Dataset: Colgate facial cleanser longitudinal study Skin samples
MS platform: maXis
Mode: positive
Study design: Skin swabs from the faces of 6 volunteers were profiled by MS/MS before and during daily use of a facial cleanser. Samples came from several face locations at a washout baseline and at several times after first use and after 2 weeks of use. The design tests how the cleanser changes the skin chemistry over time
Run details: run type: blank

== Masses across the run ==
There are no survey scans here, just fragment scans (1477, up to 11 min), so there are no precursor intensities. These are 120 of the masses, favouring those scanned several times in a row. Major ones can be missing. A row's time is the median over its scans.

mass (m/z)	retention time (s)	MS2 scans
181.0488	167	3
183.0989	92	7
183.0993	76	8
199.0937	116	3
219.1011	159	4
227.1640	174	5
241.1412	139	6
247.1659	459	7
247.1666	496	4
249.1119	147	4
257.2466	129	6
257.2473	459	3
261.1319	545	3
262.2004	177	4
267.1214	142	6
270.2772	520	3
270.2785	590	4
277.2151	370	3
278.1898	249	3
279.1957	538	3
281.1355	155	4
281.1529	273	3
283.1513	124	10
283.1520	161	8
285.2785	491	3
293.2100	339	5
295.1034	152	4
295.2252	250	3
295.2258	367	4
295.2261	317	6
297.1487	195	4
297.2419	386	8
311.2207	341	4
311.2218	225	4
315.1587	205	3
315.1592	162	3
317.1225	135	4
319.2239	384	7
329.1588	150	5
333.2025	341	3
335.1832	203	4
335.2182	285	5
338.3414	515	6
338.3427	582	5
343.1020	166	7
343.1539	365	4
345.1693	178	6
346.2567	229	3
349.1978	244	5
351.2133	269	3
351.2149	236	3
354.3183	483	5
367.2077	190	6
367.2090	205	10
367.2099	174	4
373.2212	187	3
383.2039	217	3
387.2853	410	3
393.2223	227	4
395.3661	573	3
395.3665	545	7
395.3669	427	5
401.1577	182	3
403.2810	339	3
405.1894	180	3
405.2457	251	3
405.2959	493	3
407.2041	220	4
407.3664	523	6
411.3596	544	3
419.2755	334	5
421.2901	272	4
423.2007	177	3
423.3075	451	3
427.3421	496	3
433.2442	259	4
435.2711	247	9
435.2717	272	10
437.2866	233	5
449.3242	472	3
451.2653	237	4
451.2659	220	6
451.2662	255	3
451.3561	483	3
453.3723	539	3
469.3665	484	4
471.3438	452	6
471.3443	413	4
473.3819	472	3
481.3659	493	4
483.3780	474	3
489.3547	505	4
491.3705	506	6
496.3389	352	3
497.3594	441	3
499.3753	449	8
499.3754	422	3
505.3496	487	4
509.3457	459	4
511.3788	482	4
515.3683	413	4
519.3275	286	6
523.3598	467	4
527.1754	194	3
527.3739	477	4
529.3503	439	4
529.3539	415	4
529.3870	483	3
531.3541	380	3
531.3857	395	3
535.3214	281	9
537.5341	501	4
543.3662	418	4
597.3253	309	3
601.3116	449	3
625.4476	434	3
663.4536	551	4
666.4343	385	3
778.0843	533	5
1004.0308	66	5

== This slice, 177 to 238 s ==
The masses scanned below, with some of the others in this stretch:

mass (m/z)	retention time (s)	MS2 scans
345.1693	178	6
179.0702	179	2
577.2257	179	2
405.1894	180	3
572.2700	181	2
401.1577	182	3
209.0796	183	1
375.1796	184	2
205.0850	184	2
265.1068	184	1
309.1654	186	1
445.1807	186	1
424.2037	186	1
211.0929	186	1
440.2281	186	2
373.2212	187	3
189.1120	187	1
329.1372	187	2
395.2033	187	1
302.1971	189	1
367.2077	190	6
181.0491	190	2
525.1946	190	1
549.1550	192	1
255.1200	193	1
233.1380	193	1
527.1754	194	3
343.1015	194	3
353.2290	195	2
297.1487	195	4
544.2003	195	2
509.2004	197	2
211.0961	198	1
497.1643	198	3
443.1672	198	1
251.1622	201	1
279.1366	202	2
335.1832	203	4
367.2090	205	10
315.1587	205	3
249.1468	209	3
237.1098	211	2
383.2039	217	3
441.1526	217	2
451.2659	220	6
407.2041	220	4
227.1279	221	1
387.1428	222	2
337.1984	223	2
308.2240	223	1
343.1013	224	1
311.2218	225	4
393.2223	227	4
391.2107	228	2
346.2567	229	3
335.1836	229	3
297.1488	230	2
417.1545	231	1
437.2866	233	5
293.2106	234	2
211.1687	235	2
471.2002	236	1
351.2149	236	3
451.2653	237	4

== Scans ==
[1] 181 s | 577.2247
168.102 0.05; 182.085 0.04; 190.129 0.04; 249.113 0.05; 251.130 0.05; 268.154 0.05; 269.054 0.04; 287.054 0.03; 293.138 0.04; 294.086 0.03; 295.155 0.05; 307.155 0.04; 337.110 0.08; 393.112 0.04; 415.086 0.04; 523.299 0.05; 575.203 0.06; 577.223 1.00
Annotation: Tentative composition C27H38NaO12+. A better scan would help confirm this.
Candidates for C27H38O12 [M+Na]+, with the chance of each: Ssioriside, COc1cc(CC(CO)C(COC2OCC(O)C(O)C2O)Cc2cc(OC)c(O)c(OC)c2)cc(OC)c1O 0.27; other 0.73

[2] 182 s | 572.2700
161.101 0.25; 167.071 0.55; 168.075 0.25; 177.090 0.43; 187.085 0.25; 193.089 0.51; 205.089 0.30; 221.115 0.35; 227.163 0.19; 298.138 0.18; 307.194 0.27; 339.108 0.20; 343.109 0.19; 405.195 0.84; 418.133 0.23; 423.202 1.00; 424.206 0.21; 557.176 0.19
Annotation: Fragments: 423.202 C22H31O8+, 405.195 C15H33O12+, 167.071 C9H11O3+. Tentative composition C27H42NO12+.

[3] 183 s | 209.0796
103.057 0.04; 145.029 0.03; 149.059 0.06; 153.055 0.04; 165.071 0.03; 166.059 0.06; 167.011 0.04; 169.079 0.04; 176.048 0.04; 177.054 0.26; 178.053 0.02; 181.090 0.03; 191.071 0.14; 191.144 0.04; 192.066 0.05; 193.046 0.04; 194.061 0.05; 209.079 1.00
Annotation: Ion C11H13O4+, likely [M+H]+ of C11H12O4; structure open. A better scan would help confirm this.
Candidates for C11H12O4 [M+H]+, with the chance of each: Methyl ferulate, COC(=O)C=Cc1ccc(O)c(OC)c1 0.21; other 0.79

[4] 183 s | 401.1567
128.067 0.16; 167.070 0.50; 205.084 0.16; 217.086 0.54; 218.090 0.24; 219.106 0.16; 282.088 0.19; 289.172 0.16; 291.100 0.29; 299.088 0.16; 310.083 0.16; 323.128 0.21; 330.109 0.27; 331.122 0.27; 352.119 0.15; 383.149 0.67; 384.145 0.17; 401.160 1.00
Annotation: Assigned ions: 383.149 C22H23O6+, 217.086 C13H13O3+, 167.070 C9H11O3+. Tentative composition C22H25O7+.

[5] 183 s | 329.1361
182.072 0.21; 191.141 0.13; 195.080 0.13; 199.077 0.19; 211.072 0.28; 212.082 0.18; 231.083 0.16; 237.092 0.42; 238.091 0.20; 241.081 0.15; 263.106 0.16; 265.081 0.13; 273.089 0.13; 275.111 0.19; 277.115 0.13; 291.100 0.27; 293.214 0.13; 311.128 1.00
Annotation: Tentative composition C19H21O5+. A better scan would help confirm this.

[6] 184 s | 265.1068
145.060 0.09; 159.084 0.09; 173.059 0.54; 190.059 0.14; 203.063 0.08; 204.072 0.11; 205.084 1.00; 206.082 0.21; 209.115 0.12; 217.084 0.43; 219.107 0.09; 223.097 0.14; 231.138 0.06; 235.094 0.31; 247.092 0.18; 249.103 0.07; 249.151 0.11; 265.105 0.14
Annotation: Ion C14H17O5+, likely [M+H]+ of C14H16O5; structure open. A better scan would help confirm this.
Candidates for C14H16O5 [M+H]+, with the chance of each: COC1=CC(=O)C2CC=CC(CC(=O)O)C2(C)C1=O 0.16; COC(=O)C1CC(=O)c2c(OC)ccc(OC)c2C1 0.04; COc1ccc(OC)c2c1CC(CC(=O)O)CC2=O 0.03; other 0.77

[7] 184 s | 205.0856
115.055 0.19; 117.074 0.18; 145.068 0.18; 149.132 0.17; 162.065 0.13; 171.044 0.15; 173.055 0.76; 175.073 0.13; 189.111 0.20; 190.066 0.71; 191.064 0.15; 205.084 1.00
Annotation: Composition C12H13O3+; not identified further. A better scan would help confirm this. Much of the strong signal is not assigned to this ion.

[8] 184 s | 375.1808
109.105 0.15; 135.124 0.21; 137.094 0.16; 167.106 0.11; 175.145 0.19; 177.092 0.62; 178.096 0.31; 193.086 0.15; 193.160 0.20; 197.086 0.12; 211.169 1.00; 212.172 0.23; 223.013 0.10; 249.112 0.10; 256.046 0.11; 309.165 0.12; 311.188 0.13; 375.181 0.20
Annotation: Tentative composition C21H27O6+. A better scan would help confirm this.

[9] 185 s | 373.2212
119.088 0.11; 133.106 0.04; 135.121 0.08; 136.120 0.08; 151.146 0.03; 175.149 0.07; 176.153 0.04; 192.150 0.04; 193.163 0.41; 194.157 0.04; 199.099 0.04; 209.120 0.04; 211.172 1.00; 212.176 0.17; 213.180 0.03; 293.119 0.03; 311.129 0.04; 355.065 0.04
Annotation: Composition C19H33O7+; not identified further. A better scan would help confirm this. Much of the strong signal is not assigned to this ion.

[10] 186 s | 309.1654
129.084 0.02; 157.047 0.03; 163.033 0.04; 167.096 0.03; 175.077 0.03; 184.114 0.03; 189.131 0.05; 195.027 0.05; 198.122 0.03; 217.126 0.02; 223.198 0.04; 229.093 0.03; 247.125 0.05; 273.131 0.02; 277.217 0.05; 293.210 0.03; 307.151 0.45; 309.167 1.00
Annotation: Tentative composition C15H26NaO5+. A better scan would help confirm this.

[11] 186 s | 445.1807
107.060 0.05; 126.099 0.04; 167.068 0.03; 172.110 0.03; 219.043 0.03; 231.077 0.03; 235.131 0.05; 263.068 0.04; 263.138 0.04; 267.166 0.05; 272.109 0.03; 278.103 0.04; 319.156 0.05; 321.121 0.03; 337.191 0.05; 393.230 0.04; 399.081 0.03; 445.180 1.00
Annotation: Tentative composition C22H30NaO8+. A better scan would help confirm this.

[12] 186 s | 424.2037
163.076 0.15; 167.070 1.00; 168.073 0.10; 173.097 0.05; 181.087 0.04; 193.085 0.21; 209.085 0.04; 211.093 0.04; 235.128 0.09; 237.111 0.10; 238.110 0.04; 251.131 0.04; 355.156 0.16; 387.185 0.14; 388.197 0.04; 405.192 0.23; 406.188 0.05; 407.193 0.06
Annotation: Tentative composition C22H31O8+. What was isolated is the M+1 isotope of that ion.

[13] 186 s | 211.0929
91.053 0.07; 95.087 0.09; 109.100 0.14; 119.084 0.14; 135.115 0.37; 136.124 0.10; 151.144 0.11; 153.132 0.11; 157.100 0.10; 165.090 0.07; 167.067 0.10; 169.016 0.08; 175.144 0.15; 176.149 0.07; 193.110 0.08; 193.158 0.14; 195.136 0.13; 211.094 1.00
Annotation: Tentative composition C9H16NaO4+. A better scan would help confirm this.

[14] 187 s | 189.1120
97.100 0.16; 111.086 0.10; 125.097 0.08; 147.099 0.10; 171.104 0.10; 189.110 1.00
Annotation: Ion C9H17O4+, likely [M+H]+ of C9H16O4; structure open.

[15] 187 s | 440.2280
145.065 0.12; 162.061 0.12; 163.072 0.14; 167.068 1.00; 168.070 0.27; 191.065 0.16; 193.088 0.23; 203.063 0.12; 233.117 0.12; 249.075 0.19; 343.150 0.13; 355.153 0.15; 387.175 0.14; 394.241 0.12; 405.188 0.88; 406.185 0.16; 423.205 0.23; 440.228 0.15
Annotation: Tentative composition C22H34NO8+.

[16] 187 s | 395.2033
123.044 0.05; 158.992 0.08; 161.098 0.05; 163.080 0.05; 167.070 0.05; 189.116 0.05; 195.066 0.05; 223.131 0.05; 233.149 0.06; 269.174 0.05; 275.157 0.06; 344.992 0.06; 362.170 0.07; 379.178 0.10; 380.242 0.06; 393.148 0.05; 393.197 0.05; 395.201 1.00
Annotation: Composition C19H32NaO7+; not identified further. Another ion of the same compound would help confirm this.

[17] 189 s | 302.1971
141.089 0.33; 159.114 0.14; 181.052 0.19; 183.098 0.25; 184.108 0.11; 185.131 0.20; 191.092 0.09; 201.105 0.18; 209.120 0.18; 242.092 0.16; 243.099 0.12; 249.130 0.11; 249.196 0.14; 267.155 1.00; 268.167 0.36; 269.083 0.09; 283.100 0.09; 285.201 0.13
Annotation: Tentative composition C15H28NO5+. A better scan would help confirm this. Much of the strong signal is not assigned to this ion.

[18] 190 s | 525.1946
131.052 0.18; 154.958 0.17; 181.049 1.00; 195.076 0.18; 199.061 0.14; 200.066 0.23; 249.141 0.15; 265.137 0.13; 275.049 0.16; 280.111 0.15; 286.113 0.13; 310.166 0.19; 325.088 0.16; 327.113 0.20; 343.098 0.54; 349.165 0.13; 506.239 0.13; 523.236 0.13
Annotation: Tentative composition C25H33O12+. A better scan would help confirm this.

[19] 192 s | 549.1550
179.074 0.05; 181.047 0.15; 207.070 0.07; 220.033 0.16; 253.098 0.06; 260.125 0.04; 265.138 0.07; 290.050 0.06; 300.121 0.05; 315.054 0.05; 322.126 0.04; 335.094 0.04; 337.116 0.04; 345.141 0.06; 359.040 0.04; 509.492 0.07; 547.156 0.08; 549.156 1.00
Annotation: Tentative composition C24H30NaO13+. A better scan would help confirm this.

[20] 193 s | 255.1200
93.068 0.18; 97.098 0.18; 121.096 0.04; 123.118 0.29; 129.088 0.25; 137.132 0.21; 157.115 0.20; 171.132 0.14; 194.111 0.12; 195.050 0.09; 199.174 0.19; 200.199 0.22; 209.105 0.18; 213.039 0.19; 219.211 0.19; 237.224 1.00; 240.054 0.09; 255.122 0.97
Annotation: Composition C11H20NaO5+; not identified further. Another ion of the same compound would help confirm this. Much of the strong signal is not assigned to this ion.

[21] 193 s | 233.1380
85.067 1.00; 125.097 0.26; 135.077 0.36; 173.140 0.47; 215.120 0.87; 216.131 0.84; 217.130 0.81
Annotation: Composition C11H21O5+; not identified further. A better scan would help confirm this.

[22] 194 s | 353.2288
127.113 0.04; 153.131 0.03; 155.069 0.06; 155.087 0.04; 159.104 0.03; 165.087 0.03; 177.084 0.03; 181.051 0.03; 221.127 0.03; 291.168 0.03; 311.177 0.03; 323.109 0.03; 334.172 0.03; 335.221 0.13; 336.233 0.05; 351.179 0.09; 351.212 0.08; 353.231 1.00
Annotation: Tentative composition C20H33O5+. A better scan would help confirm this.

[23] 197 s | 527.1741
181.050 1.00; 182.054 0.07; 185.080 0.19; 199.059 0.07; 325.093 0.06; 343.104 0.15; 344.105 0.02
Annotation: Tentatively COc1cc(C(=O)OCC2OC(Oc3cc(OC)c(OC)c(OC)c3)C(O)C(O)C2O)cc(OC)c1O or a related isomer (C24H30O13, [M+H]+). Class: Tannins.
Candidates for C24H30O13 [M+H]+, with the chance of each: COc1cc(C(=O)OCC2OC(Oc3cc(OC)c(OC)c(OC)c3)C(O)C(O)C2O)cc(OC)c1O 0.12; COc1cc(OC)c(OC2OC(COC(=O)c3cc(OC)c(O)c(OC)c3)C(O)C(O)C2O)c(OC)c1 (in silico) 0.04; other 0.84

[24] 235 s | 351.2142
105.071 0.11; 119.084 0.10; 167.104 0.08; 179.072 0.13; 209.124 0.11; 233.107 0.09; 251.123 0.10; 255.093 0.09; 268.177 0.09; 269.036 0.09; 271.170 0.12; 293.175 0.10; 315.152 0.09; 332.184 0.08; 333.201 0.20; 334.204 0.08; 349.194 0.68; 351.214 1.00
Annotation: Composition C20H31O5+; not identified further. A better scan would help confirm this.

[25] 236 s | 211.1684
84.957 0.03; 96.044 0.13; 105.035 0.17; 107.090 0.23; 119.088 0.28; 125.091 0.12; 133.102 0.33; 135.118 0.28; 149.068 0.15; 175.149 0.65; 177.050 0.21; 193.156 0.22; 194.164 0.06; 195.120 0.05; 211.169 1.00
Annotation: Peaks explained: 175.149 C13H19+, 135.118 C10H15+. Ion C13H23O2+, likely [M+H]+ of C13H22O2; structure open.

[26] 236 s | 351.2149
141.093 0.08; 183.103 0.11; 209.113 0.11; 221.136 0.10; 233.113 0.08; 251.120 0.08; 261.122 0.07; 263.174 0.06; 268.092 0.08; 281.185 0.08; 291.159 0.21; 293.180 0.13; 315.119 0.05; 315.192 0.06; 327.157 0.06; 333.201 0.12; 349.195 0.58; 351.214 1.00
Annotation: Tentative composition C20H31O5+. A better scan would help confirm this.

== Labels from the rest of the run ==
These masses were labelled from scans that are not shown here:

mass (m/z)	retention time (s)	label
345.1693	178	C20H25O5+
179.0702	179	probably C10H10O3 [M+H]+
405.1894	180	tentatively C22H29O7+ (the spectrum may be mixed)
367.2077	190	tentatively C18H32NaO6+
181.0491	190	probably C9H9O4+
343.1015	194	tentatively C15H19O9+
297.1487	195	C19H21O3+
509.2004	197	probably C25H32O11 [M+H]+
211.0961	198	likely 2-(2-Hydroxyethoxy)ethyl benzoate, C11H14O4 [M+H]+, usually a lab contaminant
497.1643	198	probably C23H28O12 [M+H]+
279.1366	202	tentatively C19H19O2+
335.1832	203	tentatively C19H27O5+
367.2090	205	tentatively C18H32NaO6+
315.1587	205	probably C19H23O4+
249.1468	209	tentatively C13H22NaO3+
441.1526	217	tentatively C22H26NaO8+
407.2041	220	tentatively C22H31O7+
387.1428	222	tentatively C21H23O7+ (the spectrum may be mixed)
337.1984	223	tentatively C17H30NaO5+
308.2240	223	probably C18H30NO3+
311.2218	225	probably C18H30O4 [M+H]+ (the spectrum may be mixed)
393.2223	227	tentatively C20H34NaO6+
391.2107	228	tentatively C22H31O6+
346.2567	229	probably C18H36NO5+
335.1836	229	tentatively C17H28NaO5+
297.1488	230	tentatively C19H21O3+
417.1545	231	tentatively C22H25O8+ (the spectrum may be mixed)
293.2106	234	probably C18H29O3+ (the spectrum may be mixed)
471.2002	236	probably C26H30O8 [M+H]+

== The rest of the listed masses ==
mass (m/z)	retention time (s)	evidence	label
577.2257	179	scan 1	tentatively C27H38NaO12+
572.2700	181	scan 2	tentatively C27H42NO12+
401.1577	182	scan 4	tentatively C22H25O7+
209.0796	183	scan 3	probably C11H12O4 [M+H]+
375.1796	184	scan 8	tentatively C21H27O6+
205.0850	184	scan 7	probably C12H13O3+ (the spectrum may be mixed)
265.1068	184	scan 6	probably C14H16O5 [M+H]+
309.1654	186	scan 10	tentatively C15H26NaO5+
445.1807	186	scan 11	tentatively C22H30NaO8+
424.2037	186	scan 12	perhaps an isotope peak of C22H31O8+
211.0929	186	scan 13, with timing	probably [M+Na]+ of the molecule that gives 189.1120 (C9H16O4)
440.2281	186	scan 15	tentatively C22H34NO8+
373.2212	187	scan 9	probably C19H33O7+ (the spectrum may be mixed)
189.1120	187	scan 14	probably C9H16O4 [M+H]+
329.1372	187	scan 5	tentatively C19H21O5+
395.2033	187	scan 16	probably C19H32NaO7+
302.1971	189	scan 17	tentatively C15H28NO5+ (the spectrum may be mixed)
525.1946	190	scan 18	tentatively C25H33O12+
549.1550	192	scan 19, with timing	probably [M+Na]+ of the molecule that gives 527.1754 (C24H30O13)
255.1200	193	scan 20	probably C11H20NaO5+ (the spectrum may be mixed)
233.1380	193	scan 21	probably C11H21O5+
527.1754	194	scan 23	tentatively COc1cc(C(=O)OCC2OC(Oc3cc(OC)c(OC)c(OC)c3)C(O)C(O)C2O)cc(OC)c1O or an isomer, C24H30O13 [M+H]+
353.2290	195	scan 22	tentatively C20H33O5+
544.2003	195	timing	probably [M+NH4]+ of the molecule that gives 527.1754 (C24H30O13)
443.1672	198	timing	probably [2M+Na]+ of the molecule that gives 211.0961 (likely 2-(2-Hydroxyethoxy)ethyl benzoate), usually a lab contaminant
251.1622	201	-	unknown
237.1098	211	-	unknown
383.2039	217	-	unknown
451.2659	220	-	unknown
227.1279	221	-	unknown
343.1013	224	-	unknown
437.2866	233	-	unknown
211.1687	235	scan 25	probably C13H22O2 [M+H]+
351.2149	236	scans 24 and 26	probably C20H31O5+
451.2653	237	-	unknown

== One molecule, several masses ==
- At 187 s, 2 masses probably come from one molecule, C9H16O4: 189.1120 [M+H]+ and 211.0929 [M+Na]+.
- At 194 s, 3 masses probably come from one molecule, tentatively COc1cc(C(=O)OCC2OC(Oc3cc(OC)c(OC)c(OC)c3)C(O)C(O)C2O)cc(OC)c1O or an isomer (C24H30O13): 527.1754 [M+H]+, 549.1550 [M+Na]+ and 544.2003 [M+NH4]+.
- At 198 s, 2 masses probably come from one molecule, likely 2-(2-Hydroxyethoxy)ethyl benzoate (C11H14O4), usually a lab contaminant: 211.0961 [M+H]+ and 443.1672 [2M+Na]+.